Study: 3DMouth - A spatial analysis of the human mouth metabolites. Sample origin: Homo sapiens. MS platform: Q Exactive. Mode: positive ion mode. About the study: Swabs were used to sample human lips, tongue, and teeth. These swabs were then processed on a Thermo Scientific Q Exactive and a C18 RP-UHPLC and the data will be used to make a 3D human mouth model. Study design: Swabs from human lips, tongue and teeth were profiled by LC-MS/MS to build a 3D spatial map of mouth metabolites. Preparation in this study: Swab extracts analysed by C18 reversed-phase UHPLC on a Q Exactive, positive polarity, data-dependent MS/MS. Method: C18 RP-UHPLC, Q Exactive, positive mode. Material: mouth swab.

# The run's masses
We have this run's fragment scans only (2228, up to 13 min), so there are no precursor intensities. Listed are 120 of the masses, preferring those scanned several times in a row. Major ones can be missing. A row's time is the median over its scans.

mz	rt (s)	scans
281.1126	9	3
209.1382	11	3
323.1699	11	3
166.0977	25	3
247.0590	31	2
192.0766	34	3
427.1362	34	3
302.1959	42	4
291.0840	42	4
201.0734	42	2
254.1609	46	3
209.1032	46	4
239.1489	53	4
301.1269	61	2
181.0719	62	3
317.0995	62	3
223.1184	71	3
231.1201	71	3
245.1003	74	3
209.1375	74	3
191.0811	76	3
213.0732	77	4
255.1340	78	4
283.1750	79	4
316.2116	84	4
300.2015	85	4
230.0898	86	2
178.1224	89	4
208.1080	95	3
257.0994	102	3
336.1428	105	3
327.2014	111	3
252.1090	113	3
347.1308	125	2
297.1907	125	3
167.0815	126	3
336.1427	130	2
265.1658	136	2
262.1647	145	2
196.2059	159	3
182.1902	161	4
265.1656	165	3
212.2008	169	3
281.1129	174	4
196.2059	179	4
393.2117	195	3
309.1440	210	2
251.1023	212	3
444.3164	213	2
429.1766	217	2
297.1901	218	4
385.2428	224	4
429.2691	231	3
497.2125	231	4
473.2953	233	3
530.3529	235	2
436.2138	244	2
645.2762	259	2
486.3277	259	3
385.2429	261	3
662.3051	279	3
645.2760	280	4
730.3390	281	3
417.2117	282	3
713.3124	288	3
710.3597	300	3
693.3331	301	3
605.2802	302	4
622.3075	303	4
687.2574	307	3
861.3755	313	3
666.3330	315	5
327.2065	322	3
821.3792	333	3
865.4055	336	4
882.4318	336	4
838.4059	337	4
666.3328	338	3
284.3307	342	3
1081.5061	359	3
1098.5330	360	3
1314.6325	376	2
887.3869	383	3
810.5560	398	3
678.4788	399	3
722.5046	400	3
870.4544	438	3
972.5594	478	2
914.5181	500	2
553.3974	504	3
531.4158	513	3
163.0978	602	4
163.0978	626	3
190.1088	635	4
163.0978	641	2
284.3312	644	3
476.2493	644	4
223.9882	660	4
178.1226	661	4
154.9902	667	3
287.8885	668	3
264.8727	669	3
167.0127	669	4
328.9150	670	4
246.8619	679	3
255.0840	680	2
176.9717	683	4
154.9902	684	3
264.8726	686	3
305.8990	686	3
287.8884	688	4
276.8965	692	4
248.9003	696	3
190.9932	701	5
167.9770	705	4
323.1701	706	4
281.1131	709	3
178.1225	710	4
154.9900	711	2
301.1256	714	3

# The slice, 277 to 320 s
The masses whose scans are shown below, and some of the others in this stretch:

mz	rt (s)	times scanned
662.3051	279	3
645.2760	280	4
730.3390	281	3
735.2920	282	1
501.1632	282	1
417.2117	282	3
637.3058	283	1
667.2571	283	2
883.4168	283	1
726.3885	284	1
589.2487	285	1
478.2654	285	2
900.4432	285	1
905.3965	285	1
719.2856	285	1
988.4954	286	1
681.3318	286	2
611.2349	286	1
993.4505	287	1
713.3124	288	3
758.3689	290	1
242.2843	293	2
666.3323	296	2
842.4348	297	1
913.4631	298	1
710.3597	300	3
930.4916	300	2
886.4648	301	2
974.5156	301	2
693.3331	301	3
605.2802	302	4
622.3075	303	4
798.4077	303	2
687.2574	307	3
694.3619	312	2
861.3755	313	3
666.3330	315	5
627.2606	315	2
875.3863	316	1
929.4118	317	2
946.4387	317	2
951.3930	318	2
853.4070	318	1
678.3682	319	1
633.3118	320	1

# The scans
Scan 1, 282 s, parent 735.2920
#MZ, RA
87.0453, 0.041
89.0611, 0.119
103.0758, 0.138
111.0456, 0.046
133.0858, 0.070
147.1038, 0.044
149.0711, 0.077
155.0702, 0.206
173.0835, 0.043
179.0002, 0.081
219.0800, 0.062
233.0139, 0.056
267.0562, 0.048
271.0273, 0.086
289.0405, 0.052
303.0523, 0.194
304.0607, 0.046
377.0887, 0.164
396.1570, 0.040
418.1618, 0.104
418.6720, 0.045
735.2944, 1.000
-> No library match. Formula: undetermined. Small ions: 89.0611 C4H9O2+, 87.0453 C4H7O2+.

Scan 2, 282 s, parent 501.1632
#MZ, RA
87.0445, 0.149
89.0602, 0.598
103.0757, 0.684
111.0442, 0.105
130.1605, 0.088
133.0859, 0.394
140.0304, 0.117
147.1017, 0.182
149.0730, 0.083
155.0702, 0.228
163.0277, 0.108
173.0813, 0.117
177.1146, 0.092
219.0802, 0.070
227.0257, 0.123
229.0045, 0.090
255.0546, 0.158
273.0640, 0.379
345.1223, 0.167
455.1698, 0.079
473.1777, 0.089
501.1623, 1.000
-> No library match. Formula: undetermined. Small ions: 130.1605 C8H20N+, 89.0602 C4H9O2+, 87.0445 C4H7O2+.

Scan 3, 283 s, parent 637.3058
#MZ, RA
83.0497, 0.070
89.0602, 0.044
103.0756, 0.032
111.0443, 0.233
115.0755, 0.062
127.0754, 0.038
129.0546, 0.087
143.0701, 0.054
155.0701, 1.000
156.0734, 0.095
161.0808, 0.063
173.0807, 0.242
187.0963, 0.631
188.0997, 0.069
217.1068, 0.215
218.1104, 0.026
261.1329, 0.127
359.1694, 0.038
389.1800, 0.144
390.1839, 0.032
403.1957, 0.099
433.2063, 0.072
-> Likely formula C29H48O15 ([M+H]+, ion C29H49O15+).
Chance of each structure for C29H48O15 [M+H]+: COC(=O)CCCCC(=O)OCCOCCOC(=O)CCCCC(=O)OCCOCCOC(=O)CCCCC(=O)OCCO (in silico) (13%) | something else (87%)
Fragment ions: m/z 83.0497 C5H7O+ | m/z 89.0602 C4H9O2+ | m/z 111.0443 C6H7O2+ | m/z 115.0755 C6H11O2+ | m/z 129.0546 C6H9O3+ | m/z 143.0701 C7H11O3+ | m/z 161.0808 C7H13O4+ | m/z 173.0807 C8H13O4+ | m/z 187.0963 C9H15O4+ | m/z 217.1068 C10H17O5+ | m/z 261.1329 C12H21O6+ | m/z 389.1800 C18H29O9+ | m/z 403.1957 C19H31O9+ | m/z 433.2063 C20H33O10+

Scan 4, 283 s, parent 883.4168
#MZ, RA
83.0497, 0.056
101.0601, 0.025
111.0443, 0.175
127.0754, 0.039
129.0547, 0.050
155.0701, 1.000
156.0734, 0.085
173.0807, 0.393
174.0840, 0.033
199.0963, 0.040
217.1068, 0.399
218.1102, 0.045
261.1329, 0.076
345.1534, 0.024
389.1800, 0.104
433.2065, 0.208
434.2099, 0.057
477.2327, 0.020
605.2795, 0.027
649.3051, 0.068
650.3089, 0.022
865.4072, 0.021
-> Ion formula probably C40H67O21+.
Fragment ions: m/z 83.0497 C5H7O+ | m/z 111.0443 C6H7O2+ | m/z 129.0547 C6H9O3+ | m/z 173.0807 C8H13O4+ | m/z 217.1068 C10H17O5+ | m/z 261.1329 C12H21O6+ | m/z 649.3051 C30H49O15+

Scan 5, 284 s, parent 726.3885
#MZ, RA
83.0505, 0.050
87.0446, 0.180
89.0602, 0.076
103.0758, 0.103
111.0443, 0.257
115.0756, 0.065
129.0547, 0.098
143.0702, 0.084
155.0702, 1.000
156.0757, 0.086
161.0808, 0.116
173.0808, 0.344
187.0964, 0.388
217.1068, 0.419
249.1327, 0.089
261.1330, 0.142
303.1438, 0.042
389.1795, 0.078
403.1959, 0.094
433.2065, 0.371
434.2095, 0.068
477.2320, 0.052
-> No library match. Candidate ion formulas, none certain: C40H56NO11+ 0.10. Small ions: 89.0602 C4H9O2+, 87.0446 C4H7O2+.

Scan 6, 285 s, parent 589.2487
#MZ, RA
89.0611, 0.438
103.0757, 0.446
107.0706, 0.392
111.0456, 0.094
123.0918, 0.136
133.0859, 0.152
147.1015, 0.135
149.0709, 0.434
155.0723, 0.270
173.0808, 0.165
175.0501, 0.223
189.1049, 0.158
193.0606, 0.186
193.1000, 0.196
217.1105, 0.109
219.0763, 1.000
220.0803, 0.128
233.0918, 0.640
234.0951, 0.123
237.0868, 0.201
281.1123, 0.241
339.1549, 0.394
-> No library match. Candidate ion formulas, none certain: C28H37N4O10+ 0.54. The first would be C28H36N4O10 as [M+H]+. If C28H37N4O10+: fragments: 237.0868 C11H13N2O4+, 233.0918 C12H13N2O3+, 219.0763 C11H11N2O3+, 193.1000 C15H13+, 193.0606 C9H9N2O3+, 189.1049 C11H13N2O+, 175.0501 C9H7N2O2+, 149.0709 C8H9N2O+, 147.1015 C7H15O3+, 123.0918 C7H11N2+, 111.0456 C6H7O2+, 107.0706 C4H11O3+, 103.0757 C5H11O2+, 89.0611 C4H9O2+.

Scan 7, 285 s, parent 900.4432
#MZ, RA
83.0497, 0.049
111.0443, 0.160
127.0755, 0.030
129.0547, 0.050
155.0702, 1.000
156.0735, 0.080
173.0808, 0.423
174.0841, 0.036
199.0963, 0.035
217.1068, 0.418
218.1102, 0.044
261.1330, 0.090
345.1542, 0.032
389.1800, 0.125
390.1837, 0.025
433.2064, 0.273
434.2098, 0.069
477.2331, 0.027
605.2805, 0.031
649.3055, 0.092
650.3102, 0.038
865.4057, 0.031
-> Likely formula C40H66O21 ([M+NH4]+, ion C40H70NO21+).
Fragment ions: m/z 83.0497 C5H7O+ | m/z 111.0443 C6H7O2+ | m/z 129.0547 C6H9O3+ | m/z 173.0808 C8H13O4+ | m/z 217.1068 C10H17O5+ | m/z 261.1330 C12H21O6+ | m/z 649.3055 C30H49O15+

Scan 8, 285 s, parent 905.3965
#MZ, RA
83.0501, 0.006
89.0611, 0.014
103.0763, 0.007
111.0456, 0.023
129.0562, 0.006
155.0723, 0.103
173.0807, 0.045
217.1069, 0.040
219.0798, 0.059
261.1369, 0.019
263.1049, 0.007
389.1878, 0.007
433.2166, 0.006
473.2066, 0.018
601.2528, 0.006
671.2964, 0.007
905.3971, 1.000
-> Comes out with scan 7, and the two masses fit one molecule, C40H66O21, as [M+NH4]+ there and [M+Na]+ here. So this ion is probably C40H66NaO21+.
Fragment ions: m/z 83.0501 C5H7O+ | m/z 89.0611 C4H9O2+ | m/z 103.0763 C5H11O2+ | m/z 111.0456 C6H7O2+ | m/z 129.0562 C6H9O3+ | m/z 261.1369 C12H21O6+ | m/z 905.3971 precursor

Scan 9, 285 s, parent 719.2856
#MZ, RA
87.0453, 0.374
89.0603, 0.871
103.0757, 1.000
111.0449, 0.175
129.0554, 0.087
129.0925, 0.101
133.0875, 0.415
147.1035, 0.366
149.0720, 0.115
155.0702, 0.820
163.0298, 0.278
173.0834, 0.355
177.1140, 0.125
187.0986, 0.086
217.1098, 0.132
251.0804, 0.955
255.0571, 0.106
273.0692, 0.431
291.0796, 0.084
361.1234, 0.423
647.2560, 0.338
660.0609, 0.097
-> Ion formula probably C31H52KO16+. Another ion of the same compound would help confirm this.
Fragment ions: m/z 87.0453 C4H7O2+ | m/z 89.0603 C4H9O2+ | m/z 103.0757 C5H11O2+ | m/z 111.0449 C6H7O2+ | m/z 129.0554 C6H9O3+ | m/z 129.0925 C7H13O2+ | m/z 147.1035 C7H15O3+ | m/z 149.0720 C8H14K+ | m/z 177.1140 C8H17O4+ | m/z 187.0986 C9H15O4+ | m/z 217.1098 C10H17O5+ | m/z 255.0571 C17H12K+

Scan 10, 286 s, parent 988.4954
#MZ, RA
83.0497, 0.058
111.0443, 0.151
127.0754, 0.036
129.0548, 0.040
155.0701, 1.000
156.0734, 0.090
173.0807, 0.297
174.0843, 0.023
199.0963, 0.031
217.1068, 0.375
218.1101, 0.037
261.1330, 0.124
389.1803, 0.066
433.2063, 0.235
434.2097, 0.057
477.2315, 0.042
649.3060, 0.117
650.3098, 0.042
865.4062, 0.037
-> Likely formula C44H74O23 ([M+NH4]+, ion C44H78NO23+).
Fragment ions: m/z 83.0497 C5H7O+ | m/z 111.0443 C6H7O2+ | m/z 173.0807 C8H13O4+ | m/z 217.1068 C10H17O5+ | m/z 261.1330 C12H21O6+ | m/z 649.3060 C30H49O15+

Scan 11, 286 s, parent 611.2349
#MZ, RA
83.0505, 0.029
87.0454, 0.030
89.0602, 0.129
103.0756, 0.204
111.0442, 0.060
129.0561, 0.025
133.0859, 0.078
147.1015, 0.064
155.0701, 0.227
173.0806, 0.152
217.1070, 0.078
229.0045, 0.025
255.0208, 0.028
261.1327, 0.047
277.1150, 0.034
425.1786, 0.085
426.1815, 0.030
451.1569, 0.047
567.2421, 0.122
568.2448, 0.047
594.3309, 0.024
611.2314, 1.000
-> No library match. Formula: undetermined. Losses from the precursor: CO2 to 567.2421. Small ions: 89.0602 C4H9O2+, 87.0454 C4H7O2+.

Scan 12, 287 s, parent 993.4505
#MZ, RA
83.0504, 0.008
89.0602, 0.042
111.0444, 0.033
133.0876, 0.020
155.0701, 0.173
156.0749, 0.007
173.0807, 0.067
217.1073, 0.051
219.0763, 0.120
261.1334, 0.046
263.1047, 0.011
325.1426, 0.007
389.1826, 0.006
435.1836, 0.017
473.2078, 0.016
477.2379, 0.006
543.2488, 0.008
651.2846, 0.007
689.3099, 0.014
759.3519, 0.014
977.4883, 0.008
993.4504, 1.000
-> Elutes with scan 10, and the two masses fit one molecule, C44H74O23, as [M+NH4]+ there and [M+Na]+ here. That would make the ion C44H74NaO23+.
Fragment ions: m/z 83.0504 C5H7O+ | m/z 89.0602 C4H9O2+ | m/z 111.0444 C6H7O2+ | m/z 219.0763 C14H12NaO+ | m/z 993.4504 precursor

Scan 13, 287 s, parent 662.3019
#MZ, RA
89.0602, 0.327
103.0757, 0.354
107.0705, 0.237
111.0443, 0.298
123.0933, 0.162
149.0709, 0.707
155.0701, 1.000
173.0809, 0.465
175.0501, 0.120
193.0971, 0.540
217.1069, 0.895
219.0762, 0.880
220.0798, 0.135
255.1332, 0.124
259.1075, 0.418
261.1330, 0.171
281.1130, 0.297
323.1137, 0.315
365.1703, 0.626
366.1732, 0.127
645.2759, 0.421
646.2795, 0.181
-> Ion formula probably C31H44N5O11+.
Fragment ions: m/z 89.0602 C4H9O2+ | m/z 103.0757 C5H11O2+ | m/z 107.0705 C4H11O3+ | m/z 111.0443 C6H7O2+ | m/z 123.0933 C7H11N2+ | m/z 149.0709 C8H9N2O+ | m/z 175.0501 C9H7N2O2+ | m/z 193.0971 C10H13N2O2+ | m/z 219.0762 C11H11N2O3+ | m/z 259.1075 C14H15N2O3+ | m/z 645.2759 C31H41N4O11+

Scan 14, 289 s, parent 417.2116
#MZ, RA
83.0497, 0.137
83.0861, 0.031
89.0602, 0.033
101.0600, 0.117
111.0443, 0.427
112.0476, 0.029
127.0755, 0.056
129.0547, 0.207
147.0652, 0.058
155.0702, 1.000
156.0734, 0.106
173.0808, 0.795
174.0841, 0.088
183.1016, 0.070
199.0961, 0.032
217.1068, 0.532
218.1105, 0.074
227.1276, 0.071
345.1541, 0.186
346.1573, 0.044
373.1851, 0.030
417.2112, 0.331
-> Likely formula C20H32O9 ([M+H]+, ion C20H33O9+).
Chance of each structure for C20H32O9 [M+H]+: O=C1CCCCC(=O)OCCOCCOC(=O)CCCCC(=O)OCCCCO1 (in silico) (12%) | CC1CCOC(=O)CCCCC(=O)OCCOCCOC(=O)CCCCC(=O)O1 (in silico) (3%) | something else (85%)
Fragment ions: m/z 83.0497 C5H7O+ | m/z 101.0600 C5H9O2+ | m/z 111.0443 C6H7O2+ | m/z 127.0755 C7H11O2+ | m/z 129.0547 C6H9O3+ | m/z 147.0652 C6H11O4+ | m/z 173.0808 C8H13O4+ | m/z 183.1016 C10H15O3+ | m/z 217.1068 C10H17O5+ | m/z 227.1276 C12H19O4+ | m/z 345.1541 C16H25O8+ | m/z 417.2112 precursor

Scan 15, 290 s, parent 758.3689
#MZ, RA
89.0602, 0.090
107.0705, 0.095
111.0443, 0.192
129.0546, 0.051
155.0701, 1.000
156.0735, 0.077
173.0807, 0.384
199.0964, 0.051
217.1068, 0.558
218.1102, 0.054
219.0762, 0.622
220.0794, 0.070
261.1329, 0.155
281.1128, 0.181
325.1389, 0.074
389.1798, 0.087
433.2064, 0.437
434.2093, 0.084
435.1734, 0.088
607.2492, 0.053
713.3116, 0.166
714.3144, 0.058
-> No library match. Formula: undetermined. Losses from the precursor: C2H7N to 713.3116. Small ions: 89.0602 C4H9O2+.

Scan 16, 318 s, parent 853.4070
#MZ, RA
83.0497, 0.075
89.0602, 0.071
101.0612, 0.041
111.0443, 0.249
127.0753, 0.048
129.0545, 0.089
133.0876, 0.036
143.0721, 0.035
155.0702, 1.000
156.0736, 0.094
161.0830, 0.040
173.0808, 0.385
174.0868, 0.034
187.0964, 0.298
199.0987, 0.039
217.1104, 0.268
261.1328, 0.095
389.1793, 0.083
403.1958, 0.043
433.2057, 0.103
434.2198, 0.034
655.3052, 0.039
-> Ion formula probably C39H65O20+. Another ion of the same compound would help confirm this.
Fragment ions: m/z 83.0497 C5H7O+ | m/z 89.0602 C4H9O2+ | m/z 101.0612 C5H9O2+ | m/z 111.0443 C6H7O2+ | m/z 127.0753 C7H11O2+ | m/z 129.0545 C6H9O3+ | m/z 173.0808 C8H13O4+ | m/z 187.0964 C9H15O4+ | m/z 261.1328 C12H21O6+

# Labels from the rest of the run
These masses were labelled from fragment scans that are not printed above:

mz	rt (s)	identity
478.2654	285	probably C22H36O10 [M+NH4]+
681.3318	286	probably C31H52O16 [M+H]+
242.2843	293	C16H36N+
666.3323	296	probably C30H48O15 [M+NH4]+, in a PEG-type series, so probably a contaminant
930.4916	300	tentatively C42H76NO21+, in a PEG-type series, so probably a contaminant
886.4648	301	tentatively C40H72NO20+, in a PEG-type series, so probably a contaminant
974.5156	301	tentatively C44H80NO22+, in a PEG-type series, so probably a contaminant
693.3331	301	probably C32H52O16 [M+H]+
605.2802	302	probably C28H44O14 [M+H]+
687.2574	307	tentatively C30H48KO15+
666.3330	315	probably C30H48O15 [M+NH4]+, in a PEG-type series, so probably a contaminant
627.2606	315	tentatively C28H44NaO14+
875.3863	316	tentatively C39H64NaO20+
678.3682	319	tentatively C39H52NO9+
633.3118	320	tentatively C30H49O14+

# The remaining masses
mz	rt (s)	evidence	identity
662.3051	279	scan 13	tentatively C31H44N5O11+
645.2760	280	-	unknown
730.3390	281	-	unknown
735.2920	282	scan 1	unknown
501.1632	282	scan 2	unknown
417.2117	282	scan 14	probably C20H32O9 [M+H]+
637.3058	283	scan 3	probably C29H48O15 [M+H]+
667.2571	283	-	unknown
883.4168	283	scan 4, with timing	probably [M+H]+ of the molecule that gives 900.4432 (C40H66O21)
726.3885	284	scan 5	unknown
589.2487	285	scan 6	unknown
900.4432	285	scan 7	probably C40H66O21 [M+NH4]+
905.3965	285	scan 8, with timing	probably [M+Na]+ of the molecule that gives 900.4432 (C40H66O21)
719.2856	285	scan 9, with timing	probably [M+K]+ of the molecule that gives 681.3318 (C31H52O16)
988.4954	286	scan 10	probably C44H74O23 [M+NH4]+
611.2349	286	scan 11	unknown
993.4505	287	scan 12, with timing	probably [M+Na]+ of the molecule that gives 988.4954 (C44H74O23)
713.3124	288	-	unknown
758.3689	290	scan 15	unknown
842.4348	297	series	likely a PEG-type polymer or detergent, in a series with steps of C2H4O
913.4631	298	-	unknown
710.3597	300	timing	probably [M+NH4]+ of the molecule that gives 693.3331 (C32H52O16)
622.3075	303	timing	probably [M+NH4]+ of the molecule that gives 605.2802 (C28H44O14)
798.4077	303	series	likely a PEG-type polymer or detergent, in a series with steps of C2H4O
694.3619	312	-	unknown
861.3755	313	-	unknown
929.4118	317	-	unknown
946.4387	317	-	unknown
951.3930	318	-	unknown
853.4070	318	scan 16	tentatively C39H65O20+

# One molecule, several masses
- At 285 s, 3 masses probably come from one molecule, C40H66O21: 900.4432 [M+NH4]+, 883.4168 [M+H]+ and 905.3965 [M+Na]+.
- At 286 s, 2 masses probably come from one molecule, C44H74O23: 988.4954 [M+NH4]+ and 993.4505 [M+Na]+.
- At 286 s, 2 masses probably come from one molecule, C31H52O16: 681.3318 [M+H]+ and 719.2856 [M+K]+.
- At 301 s, 2 masses probably come from one molecule, C32H52O16: 693.3331 [M+H]+ and 710.3597 [M+NH4]+.
- At 302 s, 2 masses probably come from one molecule, C28H44O14: 605.2802 [M+H]+ and 622.3075 [M+NH4]+.